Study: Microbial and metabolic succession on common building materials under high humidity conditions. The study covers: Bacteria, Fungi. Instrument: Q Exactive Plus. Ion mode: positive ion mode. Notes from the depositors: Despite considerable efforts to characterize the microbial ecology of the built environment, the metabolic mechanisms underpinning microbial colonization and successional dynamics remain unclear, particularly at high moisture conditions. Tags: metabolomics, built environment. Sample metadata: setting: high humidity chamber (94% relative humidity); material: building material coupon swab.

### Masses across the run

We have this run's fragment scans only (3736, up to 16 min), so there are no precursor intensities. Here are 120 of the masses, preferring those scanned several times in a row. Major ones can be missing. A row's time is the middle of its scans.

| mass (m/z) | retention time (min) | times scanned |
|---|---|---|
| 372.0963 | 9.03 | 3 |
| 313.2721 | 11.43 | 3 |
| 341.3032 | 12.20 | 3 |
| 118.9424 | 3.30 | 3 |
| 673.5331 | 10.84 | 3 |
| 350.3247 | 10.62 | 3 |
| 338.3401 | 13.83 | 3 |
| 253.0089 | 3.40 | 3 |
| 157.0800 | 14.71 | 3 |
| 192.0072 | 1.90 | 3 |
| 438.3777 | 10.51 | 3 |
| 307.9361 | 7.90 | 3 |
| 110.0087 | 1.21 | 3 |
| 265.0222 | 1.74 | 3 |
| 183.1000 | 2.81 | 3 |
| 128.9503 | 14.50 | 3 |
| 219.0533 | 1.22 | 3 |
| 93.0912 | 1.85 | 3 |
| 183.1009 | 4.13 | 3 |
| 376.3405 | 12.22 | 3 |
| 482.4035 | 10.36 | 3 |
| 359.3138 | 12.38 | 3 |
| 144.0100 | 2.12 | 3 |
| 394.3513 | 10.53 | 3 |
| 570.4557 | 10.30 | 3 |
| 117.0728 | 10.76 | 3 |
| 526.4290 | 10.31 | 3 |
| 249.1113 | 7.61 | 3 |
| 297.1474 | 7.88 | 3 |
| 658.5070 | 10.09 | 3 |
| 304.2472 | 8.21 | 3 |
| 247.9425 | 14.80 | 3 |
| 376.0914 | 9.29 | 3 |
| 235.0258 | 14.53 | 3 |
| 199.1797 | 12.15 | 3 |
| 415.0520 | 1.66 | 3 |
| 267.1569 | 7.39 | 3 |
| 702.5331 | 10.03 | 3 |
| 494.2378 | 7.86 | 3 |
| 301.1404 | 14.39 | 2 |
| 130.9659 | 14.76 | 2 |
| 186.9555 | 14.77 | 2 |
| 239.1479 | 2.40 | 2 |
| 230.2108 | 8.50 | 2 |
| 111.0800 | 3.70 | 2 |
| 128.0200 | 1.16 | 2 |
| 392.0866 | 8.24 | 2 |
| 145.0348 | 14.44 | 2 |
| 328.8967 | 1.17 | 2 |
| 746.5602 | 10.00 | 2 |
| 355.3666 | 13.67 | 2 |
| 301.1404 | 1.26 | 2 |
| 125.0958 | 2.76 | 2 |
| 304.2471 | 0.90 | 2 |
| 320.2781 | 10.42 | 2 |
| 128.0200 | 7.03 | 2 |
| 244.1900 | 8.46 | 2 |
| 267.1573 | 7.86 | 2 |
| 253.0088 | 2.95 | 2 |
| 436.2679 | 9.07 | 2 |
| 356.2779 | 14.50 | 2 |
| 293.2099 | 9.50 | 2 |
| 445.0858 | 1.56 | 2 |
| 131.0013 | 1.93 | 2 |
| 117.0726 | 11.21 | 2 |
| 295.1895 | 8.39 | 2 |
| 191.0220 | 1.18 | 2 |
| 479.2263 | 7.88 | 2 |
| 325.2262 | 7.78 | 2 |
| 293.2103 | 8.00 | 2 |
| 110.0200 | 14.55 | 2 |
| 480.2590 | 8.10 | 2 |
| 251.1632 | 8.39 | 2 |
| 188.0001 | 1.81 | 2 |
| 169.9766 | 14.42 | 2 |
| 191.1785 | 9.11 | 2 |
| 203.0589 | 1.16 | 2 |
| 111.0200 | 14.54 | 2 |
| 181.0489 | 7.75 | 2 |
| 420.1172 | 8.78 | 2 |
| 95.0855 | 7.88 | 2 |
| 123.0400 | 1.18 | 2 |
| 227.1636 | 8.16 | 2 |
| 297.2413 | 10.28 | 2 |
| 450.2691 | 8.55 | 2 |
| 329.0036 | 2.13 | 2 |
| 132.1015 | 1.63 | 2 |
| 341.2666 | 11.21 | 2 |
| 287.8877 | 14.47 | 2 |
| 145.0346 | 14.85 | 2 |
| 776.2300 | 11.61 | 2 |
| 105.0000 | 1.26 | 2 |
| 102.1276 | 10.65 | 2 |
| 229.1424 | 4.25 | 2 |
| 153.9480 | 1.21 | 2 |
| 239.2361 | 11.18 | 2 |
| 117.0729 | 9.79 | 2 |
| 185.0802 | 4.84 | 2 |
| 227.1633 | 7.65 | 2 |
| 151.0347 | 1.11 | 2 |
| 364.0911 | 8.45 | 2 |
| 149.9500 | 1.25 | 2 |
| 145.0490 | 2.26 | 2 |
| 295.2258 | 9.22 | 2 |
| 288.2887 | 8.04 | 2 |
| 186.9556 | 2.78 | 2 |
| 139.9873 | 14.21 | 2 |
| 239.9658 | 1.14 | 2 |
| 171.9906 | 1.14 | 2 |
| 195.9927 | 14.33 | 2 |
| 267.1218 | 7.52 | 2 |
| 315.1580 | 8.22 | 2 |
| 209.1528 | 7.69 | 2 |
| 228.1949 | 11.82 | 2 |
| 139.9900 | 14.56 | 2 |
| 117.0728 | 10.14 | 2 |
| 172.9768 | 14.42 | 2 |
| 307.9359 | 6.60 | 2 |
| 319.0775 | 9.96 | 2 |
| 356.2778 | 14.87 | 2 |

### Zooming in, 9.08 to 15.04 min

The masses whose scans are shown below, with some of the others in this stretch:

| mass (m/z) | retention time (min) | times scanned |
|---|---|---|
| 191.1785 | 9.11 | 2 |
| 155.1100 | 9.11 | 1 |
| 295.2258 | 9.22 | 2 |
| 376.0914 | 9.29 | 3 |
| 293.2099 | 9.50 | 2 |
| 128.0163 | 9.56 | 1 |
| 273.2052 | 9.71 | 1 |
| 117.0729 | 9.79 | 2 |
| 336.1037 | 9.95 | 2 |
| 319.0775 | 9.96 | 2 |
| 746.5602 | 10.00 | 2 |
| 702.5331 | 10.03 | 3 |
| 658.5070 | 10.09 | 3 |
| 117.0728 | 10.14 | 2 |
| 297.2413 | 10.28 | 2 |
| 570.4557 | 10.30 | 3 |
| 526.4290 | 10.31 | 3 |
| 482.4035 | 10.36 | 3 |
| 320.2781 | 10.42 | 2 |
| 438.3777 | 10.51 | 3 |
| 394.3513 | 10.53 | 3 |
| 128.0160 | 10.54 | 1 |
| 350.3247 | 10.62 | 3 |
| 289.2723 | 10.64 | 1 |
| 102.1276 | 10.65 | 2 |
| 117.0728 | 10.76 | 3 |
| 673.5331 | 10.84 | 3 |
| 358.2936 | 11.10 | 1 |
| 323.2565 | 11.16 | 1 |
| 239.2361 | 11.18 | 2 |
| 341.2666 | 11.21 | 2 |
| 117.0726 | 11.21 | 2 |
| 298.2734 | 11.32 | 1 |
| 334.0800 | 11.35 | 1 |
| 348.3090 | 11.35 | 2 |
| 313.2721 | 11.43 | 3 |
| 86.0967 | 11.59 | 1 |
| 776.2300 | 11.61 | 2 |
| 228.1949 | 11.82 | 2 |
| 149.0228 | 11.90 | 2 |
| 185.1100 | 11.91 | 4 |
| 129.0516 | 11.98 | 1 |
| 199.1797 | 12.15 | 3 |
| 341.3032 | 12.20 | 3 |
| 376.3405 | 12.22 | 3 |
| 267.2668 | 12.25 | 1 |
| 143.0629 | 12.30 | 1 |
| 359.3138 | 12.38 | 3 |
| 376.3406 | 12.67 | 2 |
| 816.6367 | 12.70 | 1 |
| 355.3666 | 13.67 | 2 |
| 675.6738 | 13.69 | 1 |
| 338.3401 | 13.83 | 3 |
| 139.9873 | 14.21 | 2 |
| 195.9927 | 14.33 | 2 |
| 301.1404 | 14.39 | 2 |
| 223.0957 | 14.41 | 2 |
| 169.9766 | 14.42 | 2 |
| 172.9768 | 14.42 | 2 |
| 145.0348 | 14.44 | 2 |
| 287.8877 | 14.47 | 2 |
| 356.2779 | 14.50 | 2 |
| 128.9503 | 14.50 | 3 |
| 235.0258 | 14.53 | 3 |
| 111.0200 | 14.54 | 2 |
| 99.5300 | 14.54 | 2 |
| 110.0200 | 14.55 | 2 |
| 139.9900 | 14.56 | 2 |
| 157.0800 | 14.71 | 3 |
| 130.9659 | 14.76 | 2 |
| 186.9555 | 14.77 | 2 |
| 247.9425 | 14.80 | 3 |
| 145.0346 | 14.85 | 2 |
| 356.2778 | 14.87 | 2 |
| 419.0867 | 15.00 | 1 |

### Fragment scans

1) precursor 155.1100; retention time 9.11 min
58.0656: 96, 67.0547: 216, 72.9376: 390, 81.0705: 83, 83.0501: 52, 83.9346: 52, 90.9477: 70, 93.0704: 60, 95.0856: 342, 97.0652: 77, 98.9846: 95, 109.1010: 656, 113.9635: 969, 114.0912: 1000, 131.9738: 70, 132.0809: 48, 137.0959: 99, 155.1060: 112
Formula: undetermined. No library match.

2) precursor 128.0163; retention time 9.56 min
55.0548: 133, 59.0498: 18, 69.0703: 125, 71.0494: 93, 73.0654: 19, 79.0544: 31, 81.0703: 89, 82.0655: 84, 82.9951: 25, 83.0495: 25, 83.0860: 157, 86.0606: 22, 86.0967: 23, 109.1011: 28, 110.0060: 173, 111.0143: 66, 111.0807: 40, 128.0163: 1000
[M+H]+ of C5H5NOS; best candidate, uncertain: Pyrithione, On1ccccc1=S.

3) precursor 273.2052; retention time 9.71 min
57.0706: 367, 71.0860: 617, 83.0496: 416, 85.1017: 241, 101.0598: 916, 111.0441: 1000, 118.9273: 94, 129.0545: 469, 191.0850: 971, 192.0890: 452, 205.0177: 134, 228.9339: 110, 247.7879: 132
Likely formula C15H28O4 ([M+H]+, ion C15H29O4+).
Annotated peaks: 57.0706 C4H9+ | 71.0860 C5H11+ | 83.0496 C5H7O+ | 85.1017 C6H13+ | 101.0598 C5H9O2+ | 111.0441 C6H7O2+ | 129.0545 C6H9O3+

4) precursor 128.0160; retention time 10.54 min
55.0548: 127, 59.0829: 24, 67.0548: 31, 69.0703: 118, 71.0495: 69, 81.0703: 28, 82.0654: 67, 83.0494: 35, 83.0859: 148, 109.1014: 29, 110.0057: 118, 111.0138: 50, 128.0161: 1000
Ion formula C5H6NOS+; adduct and structure open.

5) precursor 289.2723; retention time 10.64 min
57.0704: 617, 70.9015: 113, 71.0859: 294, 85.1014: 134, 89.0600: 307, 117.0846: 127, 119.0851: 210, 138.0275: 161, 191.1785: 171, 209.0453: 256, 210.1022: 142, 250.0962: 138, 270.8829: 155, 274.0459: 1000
Likely formula C17H36O3 ([M+H]+, ion C17H37O3+).

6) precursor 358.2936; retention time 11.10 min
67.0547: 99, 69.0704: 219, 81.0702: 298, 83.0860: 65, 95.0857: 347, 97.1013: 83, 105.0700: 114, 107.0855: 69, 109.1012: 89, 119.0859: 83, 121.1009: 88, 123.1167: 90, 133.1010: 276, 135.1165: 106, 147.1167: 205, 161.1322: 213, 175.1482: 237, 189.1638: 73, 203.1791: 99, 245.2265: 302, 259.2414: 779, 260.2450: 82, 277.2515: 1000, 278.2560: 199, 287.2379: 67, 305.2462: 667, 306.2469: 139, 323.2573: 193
Likely formula C20H36O4 ([M+NH4]+, ion C20H40NO4+).
Annotated peaks: 67.0547 C5H7+ | 69.0704 C5H9+ | 81.0702 C6H9+ | 83.0860 C6H11+ | 95.0857 C7H11+ | 97.1013 C7H13+ | 105.0700 C8H9+ | 107.0855 C8H11+ | 109.1012 C8H13+ | 119.0859 C9H11+ | 121.1009 C9H13+ | 123.1167 C9H15+ | 133.1010 C10H13+ | 135.1165 C10H15+ | 147.1167 C11H15+ | 161.1322 C12H17+ | 175.1482 C13H19+ | 189.1638 C14H21+ | 245.2265 C18H29+ | 259.2414 C19H31+ | 277.2515 C19H33O+ | 287.2379 C20H31O+ | 305.2462 C20H33O2+ | 323.2573 C20H35O3+

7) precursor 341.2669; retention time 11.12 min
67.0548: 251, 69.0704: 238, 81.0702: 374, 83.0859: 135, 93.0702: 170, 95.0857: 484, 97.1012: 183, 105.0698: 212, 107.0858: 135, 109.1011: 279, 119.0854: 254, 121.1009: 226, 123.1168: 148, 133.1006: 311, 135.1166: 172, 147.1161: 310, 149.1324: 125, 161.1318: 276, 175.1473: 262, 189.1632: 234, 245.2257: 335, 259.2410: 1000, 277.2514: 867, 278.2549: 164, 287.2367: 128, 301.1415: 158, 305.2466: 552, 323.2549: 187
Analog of Neodihydroprotolichesterinic acid (CC1C(=O)OC(CCCCCCCCCC(C)(C)C)C1C(=O)O); mass difference +14.0157, +CH2. Likely C20H36O4, observed as [M+H]+. The scaffold is a hypothesis.
Annotated peaks: 67.0548 C5H7+ | 69.0704 C5H9+ | 81.0702 C6H9+ | 83.0859 C6H11+ | 93.0702 C7H9+ | 95.0857 C7H11+ | 97.1012 C7H13+ | 105.0698 C8H9+ | 107.0858 C8H11+ | 109.1011 C8H13+ | 119.0854 C9H11+ | 121.1009 C9H13+ | 123.1168 C9H15+ | 133.1006 C10H13+ | 135.1166 C10H15+ | 147.1161 C11H15+ | 149.1324 C11H17+ | 161.1318 C12H17+ | 175.1473 C13H19+ | 245.2257 C18H29+ | 259.2410 C19H31+ | 277.2514 C19H33O+ | 287.2367 C20H31O+ | 305.2466 C20H33O2+

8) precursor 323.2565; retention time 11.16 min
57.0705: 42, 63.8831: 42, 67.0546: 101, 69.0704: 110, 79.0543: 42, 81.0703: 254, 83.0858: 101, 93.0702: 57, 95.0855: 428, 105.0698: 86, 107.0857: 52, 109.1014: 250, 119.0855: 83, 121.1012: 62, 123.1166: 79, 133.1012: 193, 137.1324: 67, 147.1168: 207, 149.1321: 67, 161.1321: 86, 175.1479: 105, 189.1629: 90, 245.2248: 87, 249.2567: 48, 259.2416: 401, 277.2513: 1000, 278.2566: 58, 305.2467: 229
Elutes with scan 6, and the two masses fit one molecule, C20H36O4, as [M+NH4]+ there and [M+H-H2O]+ here. The ion is then C20H35O3+.
Annotated peaks: 57.0705 C4H9+ | 67.0546 C5H7+ | 69.0704 C5H9+ | 79.0543 C6H7+ | 81.0703 C6H9+ | 83.0858 C6H11+ | 93.0702 C7H9+ | 95.0855 C7H11+ | 105.0698 C8H9+ | 107.0857 C8H11+ | 109.1014 C8H13+ | 119.0855 C9H11+ | 121.1012 C9H13+ | 123.1166 C9H15+ | 133.1012 C10H13+ | 137.1324 C10H17+ | 147.1168 C11H15+ | 149.1321 C11H17+ | 161.1321 C12H17+ | 175.1479 C13H19+ | 189.1629 C14H21+ | 245.2248 C18H29+ | 249.2567 C18H33+ | 259.2416 C19H31+ | 277.2513 C19H33O+ | 305.2467 C20H33O2+

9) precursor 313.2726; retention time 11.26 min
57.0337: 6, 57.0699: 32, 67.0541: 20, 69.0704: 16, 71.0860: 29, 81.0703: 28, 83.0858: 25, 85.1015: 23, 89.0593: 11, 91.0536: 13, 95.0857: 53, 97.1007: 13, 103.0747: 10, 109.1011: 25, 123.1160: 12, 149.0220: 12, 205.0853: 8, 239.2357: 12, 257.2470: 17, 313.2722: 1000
Ion formula C19H37O3+; adduct and structure open.
Annotated peaks: 57.0337 C3H5O+ | 57.0699 C4H9+ | 67.0541 C5H7+ | 69.0704 C5H9+ | 71.0860 C5H11+ | 81.0703 C6H9+ | 83.0858 C6H11+ | 85.1015 C6H13+ | 91.0536 C7H7+ | 95.0857 C7H11+ | 97.1007 C7H13+ | 103.0747 C5H11O2+ | 109.1011 C8H13+ | 123.1160 C9H15+ | 239.2357 C16H31O+ | 257.2470 C16H33O2+ | 313.2722 precursor

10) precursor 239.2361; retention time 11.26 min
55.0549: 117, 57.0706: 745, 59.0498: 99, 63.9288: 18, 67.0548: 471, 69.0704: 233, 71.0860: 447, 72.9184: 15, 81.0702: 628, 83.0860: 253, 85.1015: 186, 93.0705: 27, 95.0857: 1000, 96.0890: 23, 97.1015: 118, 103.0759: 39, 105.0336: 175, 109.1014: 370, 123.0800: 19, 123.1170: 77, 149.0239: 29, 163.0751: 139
Ion formula C16H31O+; adduct and structure open.
Annotated peaks: 55.0549 C4H7+ | 57.0706 C4H9+ | 59.0498 C3H7O+ | 67.0548 C5H7+ | 69.0704 C5H9+ | 71.0860 C5H11+ | 81.0702 C6H9+ | 83.0860 C6H11+ | 85.1015 C6H13+ | 95.0857 C7H11+ | 97.1015 C7H13+ | 109.1014 C8H13+ | 123.1170 C9H15+

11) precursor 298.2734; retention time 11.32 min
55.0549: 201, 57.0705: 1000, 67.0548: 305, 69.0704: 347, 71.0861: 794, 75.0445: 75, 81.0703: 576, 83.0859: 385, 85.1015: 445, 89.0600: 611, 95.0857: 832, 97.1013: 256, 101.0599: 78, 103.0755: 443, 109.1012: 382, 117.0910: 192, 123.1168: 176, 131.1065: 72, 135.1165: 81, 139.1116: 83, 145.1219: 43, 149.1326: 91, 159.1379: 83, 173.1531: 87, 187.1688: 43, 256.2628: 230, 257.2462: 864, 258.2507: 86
Ion formula C18H36NO2+; adduct and structure open.
Annotated peaks: 55.0549 C4H7+ | 57.0705 C4H9+ | 67.0548 C5H7+ | 69.0704 C5H9+ | 71.0861 C5H11+ | 75.0445 C3H7O2+ | 81.0703 C6H9+ | 83.0859 C6H11+ | 85.1015 C6H13+ | 95.0857 C7H11+ | 97.1013 C7H13+ | 101.0599 C5H9O2+ | 103.0755 C5H11O2+ | 109.1012 C8H13+ | 117.0910 C6H13O2+ | 123.1168 C9H15+ | 131.1065 C7H15O2+ | 135.1165 C10H15+ | 139.1116 C9H15O+ | 145.1219 C8H17O2+ | 149.1326 C11H17+ | 159.1379 C9H19O2+ | 173.1531 C10H21O2+ | 187.1688 C11H23O2+ | 256.2628 C16H34NO+ | 257.2462 C16H33O2+

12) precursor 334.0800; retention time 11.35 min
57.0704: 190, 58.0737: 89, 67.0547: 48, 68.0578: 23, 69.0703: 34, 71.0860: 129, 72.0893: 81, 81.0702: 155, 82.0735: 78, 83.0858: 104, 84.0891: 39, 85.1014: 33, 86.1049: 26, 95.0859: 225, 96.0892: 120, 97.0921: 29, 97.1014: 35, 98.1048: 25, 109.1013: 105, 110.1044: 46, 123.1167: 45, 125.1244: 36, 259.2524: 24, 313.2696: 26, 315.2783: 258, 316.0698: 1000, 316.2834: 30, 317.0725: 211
Mass differences fit H2O to 316.0698. By mass alone: 109.1013 C8H13+, 95.0859 C7H11+, 83.0858 C6H11+, 81.0702 C6H9+, 71.0860 C5H11+, 57.0704 C4H9+. Tentative formulas, best first: C17H21BrNO+, score 0.44. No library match.

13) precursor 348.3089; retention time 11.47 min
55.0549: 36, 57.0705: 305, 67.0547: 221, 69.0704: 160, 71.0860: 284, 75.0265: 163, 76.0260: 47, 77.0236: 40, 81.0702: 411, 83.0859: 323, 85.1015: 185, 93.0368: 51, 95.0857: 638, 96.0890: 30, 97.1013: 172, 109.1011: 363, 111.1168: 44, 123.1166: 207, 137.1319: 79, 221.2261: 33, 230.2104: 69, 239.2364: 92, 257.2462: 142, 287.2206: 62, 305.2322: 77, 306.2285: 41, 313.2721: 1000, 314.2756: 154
C19H38O4, [M+NH4]+: MG 16:0 or an isomer (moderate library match).
Annotated peaks: 71.0860 C5H11+ | 81.0702 C6H9+ | 83.0859 C6H11+ | 85.1015 C6H13+ | 95.0857 C7H11+ | 97.1013 C7H13+ | 109.1011 C8H13+ | 111.1168 C8H15+ | 123.1166 C9H15+ | 137.1319 C10H17+ | 239.2364 C16H31O+ | 257.2462 C16H33O2+ | 313.2721 C19H37O3+

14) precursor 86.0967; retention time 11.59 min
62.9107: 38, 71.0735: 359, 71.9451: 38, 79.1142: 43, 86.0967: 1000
Best ion formula, uncertain: C5H12N+.

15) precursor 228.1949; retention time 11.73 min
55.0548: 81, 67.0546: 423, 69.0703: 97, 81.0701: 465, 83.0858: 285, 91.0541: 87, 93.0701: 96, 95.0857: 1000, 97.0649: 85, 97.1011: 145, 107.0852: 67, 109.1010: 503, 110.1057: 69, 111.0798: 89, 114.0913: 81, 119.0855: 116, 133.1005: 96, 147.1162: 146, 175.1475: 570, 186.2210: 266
Ion formula C13H26NO2+; adduct and structure open.
Annotated peaks: 55.0548 C4H7+ | 67.0546 C5H7+ | 69.0703 C5H9+ | 81.0701 C6H9+ | 83.0858 C6H11+ | 91.0541 C7H7+ | 93.0701 C7H9+ | 95.0857 C7H11+ | 97.0649 C6H9O+ | 97.1011 C7H13+ | 107.0852 C8H11+ | 109.1010 C8H13+ | 111.0798 C7H11O+ | 114.0913 C6H12NO+ | 119.0855 C9H11+ | 133.1005 C10H13+ | 147.1162 C11H15+ | 175.1475 C13H19+

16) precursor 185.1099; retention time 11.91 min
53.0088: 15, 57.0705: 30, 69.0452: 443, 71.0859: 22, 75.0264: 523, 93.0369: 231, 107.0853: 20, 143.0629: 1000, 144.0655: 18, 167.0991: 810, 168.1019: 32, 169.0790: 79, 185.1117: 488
Mass differences fit H2O to 167.0991, C3H6 to 143.0629. By mass alone: 69.0452 C3H5N2+. Formula: undetermined. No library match.

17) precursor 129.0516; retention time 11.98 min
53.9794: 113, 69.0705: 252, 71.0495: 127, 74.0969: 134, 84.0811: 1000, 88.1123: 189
Formula: undetermined. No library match.

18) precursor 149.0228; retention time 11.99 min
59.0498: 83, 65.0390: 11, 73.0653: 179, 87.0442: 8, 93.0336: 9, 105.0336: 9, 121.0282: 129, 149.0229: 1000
Ion formula C8H5O3+; adduct and structure open.

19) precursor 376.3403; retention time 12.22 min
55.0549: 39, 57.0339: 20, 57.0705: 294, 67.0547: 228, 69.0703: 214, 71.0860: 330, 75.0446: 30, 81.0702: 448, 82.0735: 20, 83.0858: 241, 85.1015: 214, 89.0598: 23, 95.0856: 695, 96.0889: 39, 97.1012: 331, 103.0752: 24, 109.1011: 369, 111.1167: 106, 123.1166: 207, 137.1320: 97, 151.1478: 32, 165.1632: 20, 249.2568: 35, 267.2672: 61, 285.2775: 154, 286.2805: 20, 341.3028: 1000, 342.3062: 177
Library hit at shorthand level: MG 18:0 | C21H42O4 | [M+NH4]+. Branching and the place of the chain on the backbone are not determined.
Annotated peaks: 71.0860 C5H11+ | 75.0446 C3H7O2+ | 81.0702 C6H9+ | 83.0858 C6H11+ | 85.1015 C6H13+ | 95.0856 C7H11+ | 97.1012 C7H13+ | 103.0752 C5H11O2+ | 109.1011 C8H13+ | 111.1167 C8H15+ | 123.1166 C9H15+ | 137.1320 C10H17+ | 151.1478 C11H19+ | 165.1632 C12H21+ | 249.2568 C18H33+ | 267.2672 C18H35O+ | 285.2775 C18H37O2+ | 341.3028 C21H41O3+

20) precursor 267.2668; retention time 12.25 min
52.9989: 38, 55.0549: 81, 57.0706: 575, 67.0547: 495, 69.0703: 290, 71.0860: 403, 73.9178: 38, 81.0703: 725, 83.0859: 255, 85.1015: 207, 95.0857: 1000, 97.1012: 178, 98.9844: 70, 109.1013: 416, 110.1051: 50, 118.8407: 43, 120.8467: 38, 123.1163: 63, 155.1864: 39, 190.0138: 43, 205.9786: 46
Ion formula C18H35O+; adduct and structure open.
Annotated peaks: 55.0549 C4H7+ | 57.0706 C4H9+ | 67.0547 C5H7+ | 69.0703 C5H9+ | 71.0860 C5H11+ | 81.0703 C6H9+ | 83.0859 C6H11+ | 85.1015 C6H13+ | 95.0857 C7H11+ | 97.1012 C7H13+ | 109.1013 C8H13+ | 123.1163 C9H15+

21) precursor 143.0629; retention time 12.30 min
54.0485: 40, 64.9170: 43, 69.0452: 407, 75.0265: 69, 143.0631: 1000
Likely formula C6H10N2S ([M+H]+, ion C6H11N2S+).
Annotated peaks: 69.0452 C3H5N2+ | 75.0265 C3H7S+ | 143.0631 precursor

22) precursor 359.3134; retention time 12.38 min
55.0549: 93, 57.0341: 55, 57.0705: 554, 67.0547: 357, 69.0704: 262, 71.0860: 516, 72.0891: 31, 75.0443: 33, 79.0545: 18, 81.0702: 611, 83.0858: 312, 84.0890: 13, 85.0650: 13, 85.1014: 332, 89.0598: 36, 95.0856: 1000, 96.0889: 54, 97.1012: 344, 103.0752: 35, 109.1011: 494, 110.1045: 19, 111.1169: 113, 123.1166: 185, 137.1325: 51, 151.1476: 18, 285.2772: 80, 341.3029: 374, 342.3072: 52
MG 18:0, C21H42O4, [M+H]+ (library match).
Annotated peaks: 55.0549 C4H7+ | 57.0341 C3H5O+ | 57.0705 C4H9+ | 67.0547 C5H7+ | 69.0704 C5H9+ | 71.0860 C5H11+ | 75.0443 C3H7O2+ | 81.0702 C6H9+ | 83.0858 C6H11+ | 85.0650 C5H9O+ | 85.1014 C6H13+ | 95.0856 C7H11+ | 97.1012 C7H13+ | 103.0752 C5H11O2+ | 109.1011 C8H13+ | 111.1169 C8H15+ | 123.1166 C9H15+ | 137.1325 C10H17+ | 151.1476 C11H19+ | 285.2772 C18H37O2+ | 341.3029 C21H41O3+

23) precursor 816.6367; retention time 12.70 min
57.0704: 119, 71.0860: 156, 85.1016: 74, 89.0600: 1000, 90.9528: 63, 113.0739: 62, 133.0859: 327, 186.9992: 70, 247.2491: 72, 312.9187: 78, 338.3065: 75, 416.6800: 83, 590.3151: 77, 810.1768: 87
Likely formula C42H86O13 ([M+NH4]+, ion C42H90NO13+). Likely class: Organooxygen compounds.
Ranked candidates for C42H86O13 [M+NH4]+: CCCCCCCCCCCCCCCCCCOCCOCCOCCOCCOCCOCCOCCOCCOCCOCCOCCOCCO, p=0.49 | none of these, p=0.51
Annotated peaks: 57.0704 C4H9+ | 71.0860 C5H11+ | 85.1016 C6H13+ | 89.0600 C4H9O2+ | 133.0859 C6H13O3+ | 338.3065 C21H40NO2+

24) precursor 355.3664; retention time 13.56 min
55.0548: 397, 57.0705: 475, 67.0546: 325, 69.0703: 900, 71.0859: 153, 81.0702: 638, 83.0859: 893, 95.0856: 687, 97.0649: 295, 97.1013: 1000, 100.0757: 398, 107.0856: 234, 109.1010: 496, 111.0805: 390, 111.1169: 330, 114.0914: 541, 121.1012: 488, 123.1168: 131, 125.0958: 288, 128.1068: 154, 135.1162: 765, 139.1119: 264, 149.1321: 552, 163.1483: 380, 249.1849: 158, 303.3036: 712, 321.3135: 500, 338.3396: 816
Tentatively the lipid FA 22:1 amide (C22H43NO, [M+NH4]+).
Annotated peaks: 55.0548 C4H7+ | 57.0705 C4H9+ | 67.0546 C5H7+ | 69.0703 C5H9+ | 71.0859 C5H11+ | 81.0702 C6H9+ | 83.0859 C6H11+ | 95.0856 C7H11+ | 97.0649 C6H9O+ | 97.1013 C7H13+ | 100.0757 C5H10NO+ | 107.0856 C8H11+ | 109.1010 C8H13+ | 111.0805 C7H11O+ | 111.1169 C8H15+ | 114.0914 C6H12NO+ | 121.1012 C9H13+ | 123.1168 C9H15+ | 125.0958 C8H13O+ | 128.1068 C7H14NO+ | 135.1162 C10H15+ | 139.1119 C9H15O+ | 149.1321 C11H17+ | 163.1483 C12H19+ | 338.3396 C22H44NO+

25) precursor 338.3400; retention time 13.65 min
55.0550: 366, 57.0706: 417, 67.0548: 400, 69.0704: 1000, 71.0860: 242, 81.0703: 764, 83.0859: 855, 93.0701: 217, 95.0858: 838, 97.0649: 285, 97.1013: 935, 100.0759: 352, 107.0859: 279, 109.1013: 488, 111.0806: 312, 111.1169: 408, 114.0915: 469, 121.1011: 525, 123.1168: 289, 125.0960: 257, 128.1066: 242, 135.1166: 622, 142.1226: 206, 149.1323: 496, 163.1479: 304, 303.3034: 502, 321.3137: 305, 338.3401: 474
Ion formula C22H44NO+; adduct and structure open. Possibly formed in the source.
Annotated peaks: 55.0550 C4H7+ | 57.0706 C4H9+ | 67.0548 C5H7+ | 69.0704 C5H9+ | 71.0860 C5H11+ | 81.0703 C6H9+ | 83.0859 C6H11+ | 93.0701 C7H9+ | 95.0858 C7H11+ | 97.0649 C6H9O+ | 97.1013 C7H13+ | 100.0759 C5H10NO+ | 107.0859 C8H11+ | 109.1013 C8H13+ | 111.0806 C7H11O+ | 111.1169 C8H15+ | 114.0915 C6H12NO+ | 121.1011 C9H13+ | 123.1168 C9H15+ | 125.0960 C8H13O+ | 128.1066 C7H14NO+ | 135.1166 C10H15+ | 142.1226 C8H16NO+ | 149.1323 C11H17+ | 163.1479 C12H19+ | 303.3034 C22H39+ | 321.3137 C22H41O+ | 338.3401 precursor

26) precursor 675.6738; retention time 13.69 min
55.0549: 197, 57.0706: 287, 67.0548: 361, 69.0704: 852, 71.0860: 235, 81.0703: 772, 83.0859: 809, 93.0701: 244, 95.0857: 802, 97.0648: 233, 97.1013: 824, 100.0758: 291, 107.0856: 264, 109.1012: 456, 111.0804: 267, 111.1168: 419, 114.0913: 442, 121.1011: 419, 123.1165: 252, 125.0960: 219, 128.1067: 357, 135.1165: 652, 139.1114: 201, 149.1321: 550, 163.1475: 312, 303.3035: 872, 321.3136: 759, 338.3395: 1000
Appears at about the same time as scan 24, and the two masses fit one molecule, C22H43NO, as [M+NH4]+ there and [2M+H]+ here. That would make the ion C44H87N2O2+.
Annotated peaks: 55.0549 C4H7+ | 57.0706 C4H9+ | 67.0548 C5H7+ | 69.0704 C5H9+ | 71.0860 C5H11+ | 81.0703 C6H9+ | 83.0859 C6H11+ | 93.0701 C7H9+ | 95.0857 C7H11+ | 97.0648 C6H9O+ | 97.1013 C7H13+ | 100.0758 C5H10NO+ | 107.0856 C8H11+ | 109.1012 C8H13+ | 111.0804 C7H11O+ | 111.1168 C8H15+ | 114.0913 C6H12NO+ | 121.1011 C9H13+ | 123.1165 C9H15+ | 125.0960 C8H13O+ | 128.1067 C7H14NO+ | 135.1165 C10H15+ | 139.1114 C9H15O+ | 149.1321 C11H17+ | 163.1475 C12H19+ | 303.3035 C22H39+ | 321.3136 C22H41O+ | 338.3395 C22H44NO+

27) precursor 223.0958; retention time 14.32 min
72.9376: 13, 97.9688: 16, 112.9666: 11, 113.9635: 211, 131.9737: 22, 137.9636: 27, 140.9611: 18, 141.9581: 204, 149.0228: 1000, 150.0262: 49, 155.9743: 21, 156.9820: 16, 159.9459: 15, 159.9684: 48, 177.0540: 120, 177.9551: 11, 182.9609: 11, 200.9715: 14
[M+H]+ of C12H14O4: Diethyl phthalate, CCOC(=O)c1ccccc1C(=O)OCC.
Ranked candidates for C12H14O4 [M+H]+: Diethyl phthalate, CCOC(=O)c1ccccc1C(=O)OCC, p=0.95 | none of these, p=0.05
Annotated peaks: 149.0228 C8H5O3+ | 177.0540 C10H9O3+

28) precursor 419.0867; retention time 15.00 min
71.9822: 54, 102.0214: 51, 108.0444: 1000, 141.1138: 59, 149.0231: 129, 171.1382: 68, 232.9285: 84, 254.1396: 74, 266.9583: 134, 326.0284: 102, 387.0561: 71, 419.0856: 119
Likely inorganic or metal-containing ion. A better scan would help confirm this.

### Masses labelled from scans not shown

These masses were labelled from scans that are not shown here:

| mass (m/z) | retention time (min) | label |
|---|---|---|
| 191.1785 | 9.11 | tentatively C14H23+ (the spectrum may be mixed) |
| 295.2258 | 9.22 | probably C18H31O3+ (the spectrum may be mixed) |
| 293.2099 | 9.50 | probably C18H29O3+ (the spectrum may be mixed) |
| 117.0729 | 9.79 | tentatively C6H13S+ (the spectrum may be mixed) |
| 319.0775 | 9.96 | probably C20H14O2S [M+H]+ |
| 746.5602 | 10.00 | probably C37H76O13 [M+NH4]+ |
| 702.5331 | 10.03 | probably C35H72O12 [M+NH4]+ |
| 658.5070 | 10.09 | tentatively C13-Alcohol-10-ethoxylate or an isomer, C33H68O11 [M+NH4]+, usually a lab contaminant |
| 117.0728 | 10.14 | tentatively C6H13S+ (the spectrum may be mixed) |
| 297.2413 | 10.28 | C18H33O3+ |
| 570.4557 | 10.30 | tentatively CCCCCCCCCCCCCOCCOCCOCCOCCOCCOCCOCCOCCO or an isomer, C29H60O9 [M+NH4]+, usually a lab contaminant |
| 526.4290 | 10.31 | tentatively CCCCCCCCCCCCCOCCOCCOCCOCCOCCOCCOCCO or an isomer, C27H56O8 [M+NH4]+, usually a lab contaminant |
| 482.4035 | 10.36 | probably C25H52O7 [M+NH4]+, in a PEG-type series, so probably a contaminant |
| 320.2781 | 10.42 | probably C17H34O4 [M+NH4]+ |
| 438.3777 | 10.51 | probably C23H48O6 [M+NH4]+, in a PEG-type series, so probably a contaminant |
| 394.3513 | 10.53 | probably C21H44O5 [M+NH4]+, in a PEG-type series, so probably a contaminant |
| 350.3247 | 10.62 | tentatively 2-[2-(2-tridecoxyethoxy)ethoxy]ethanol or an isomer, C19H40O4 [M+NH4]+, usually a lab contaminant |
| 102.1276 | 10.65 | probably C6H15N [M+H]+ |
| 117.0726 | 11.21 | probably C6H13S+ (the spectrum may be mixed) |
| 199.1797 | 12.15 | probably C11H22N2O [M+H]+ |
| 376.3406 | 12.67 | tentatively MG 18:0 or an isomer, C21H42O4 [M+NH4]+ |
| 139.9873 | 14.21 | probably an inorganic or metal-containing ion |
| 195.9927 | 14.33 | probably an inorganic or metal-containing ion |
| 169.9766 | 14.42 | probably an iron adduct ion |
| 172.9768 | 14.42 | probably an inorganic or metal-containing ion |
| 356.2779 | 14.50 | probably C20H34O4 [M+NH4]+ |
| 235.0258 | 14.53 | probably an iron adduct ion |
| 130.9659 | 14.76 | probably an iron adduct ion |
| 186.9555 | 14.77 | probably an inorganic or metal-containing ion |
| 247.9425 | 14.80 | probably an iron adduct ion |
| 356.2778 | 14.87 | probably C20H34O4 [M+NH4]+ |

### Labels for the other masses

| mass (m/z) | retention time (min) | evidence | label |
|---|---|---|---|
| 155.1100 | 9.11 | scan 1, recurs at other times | not assigned (perhaps background, or a peak's tail) |
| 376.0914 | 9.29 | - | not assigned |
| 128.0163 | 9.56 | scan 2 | tentatively Pyrithione, C5H5NOS [M+H]+ |
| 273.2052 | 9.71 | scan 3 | probably C15H28O4 [M+H]+ |
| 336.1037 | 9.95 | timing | probably [M+NH4]+ of the molecule that gives 319.0775 (C20H14O2S) |
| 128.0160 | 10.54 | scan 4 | probably C5H6NOS+ |
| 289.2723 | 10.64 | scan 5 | probably C17H36O3 [M+H]+ |
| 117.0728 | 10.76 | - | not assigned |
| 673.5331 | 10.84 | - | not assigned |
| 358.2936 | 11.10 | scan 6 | probably C20H36O4 [M+NH4]+ |
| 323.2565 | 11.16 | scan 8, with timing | probably [M+H-H2O]+ of the molecule that gives 341.2666 (C20H36O4) |
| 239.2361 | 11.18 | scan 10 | C16H31O+ |
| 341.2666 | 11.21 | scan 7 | probably C20H36O4 [M+H]+ |
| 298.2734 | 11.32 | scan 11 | C18H36NO2+ |
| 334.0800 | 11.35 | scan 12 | not assigned |
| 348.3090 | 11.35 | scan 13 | tentatively MG 16:0 or an isomer, C19H38O4 [M+NH4]+ |
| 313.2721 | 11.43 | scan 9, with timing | probably [M+H-H2O]+ of the molecule that gives 348.3090 (tentatively MG 16:0 or an isomer) |
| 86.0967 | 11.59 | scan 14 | tentatively C5H12N+ |
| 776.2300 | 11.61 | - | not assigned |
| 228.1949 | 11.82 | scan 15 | C13H26NO2+ |
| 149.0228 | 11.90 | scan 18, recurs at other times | probably C8H5O3+ (perhaps background, or a peak's tail) |
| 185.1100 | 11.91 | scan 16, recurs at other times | not assigned (perhaps background, or a peak's tail) |
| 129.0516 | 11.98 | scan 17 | not assigned |
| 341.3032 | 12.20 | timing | probably [M+H-H2O]+ of the molecule that gives 376.3405 (putatively MG 18:0) |
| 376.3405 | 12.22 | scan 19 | putatively MG 18:0, C21H42O4 [M+NH4]+ |
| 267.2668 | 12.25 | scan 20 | C18H35O+ |
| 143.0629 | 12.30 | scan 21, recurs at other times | probably C6H10N2S [M+H]+ (perhaps background, or a peak's tail) |
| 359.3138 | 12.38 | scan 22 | putatively MG 18:0, C21H42O4 [M+H]+ |
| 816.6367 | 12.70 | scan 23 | probably C42H86O13 [M+NH4]+ |
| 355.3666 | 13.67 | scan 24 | tentatively FA 22:1 amide, C22H43NO [M+NH4]+, usually a lab contaminant |
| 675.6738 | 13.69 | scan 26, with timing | probably [2M+H]+ of the molecule that gives 355.3666 (tentatively FA 22:1 amide), usually a lab contaminant |
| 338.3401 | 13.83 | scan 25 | C22H44NO+ |
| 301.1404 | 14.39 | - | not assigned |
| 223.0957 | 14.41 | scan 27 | Diethyl phthalate, C12H14O4 [M+H]+, usually a lab contaminant |
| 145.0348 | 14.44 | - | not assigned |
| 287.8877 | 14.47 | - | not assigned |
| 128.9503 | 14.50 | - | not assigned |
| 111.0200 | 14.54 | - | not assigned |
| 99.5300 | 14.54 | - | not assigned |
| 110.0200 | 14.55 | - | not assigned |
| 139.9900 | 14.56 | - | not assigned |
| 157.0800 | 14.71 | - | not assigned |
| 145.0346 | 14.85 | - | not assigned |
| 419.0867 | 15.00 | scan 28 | probably an inorganic or metal-containing ion |

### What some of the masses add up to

- At 9.96 min, 2 masses probably come from one molecule, C20H14O2S: 319.0775 [M+H]+ and 336.1037 [M+NH4]+.
- At 11.21 min, 2 masses probably come from one molecule, C20H36O4: 341.2666 [M+H]+ and 323.2565 [M+H-H2O]+.
- At 11.35 min, 2 masses probably come from one molecule, tentatively MG 16:0 or an isomer (C19H38O4): 348.3090 [M+NH4]+ and 313.2721 [M+H-H2O]+.
- At 12.22 min, 2 masses probably come from one molecule, putatively MG 18:0 (C21H42O4): 376.3405 [M+NH4]+ and 341.3032 [M+H-H2O]+.
- At 13.67 min, 2 masses probably come from one molecule, tentatively FA 22:1 amide (C22H43NO), usually a lab contaminant: 355.3666 [M+NH4]+ and 675.6738 [2M+H]+.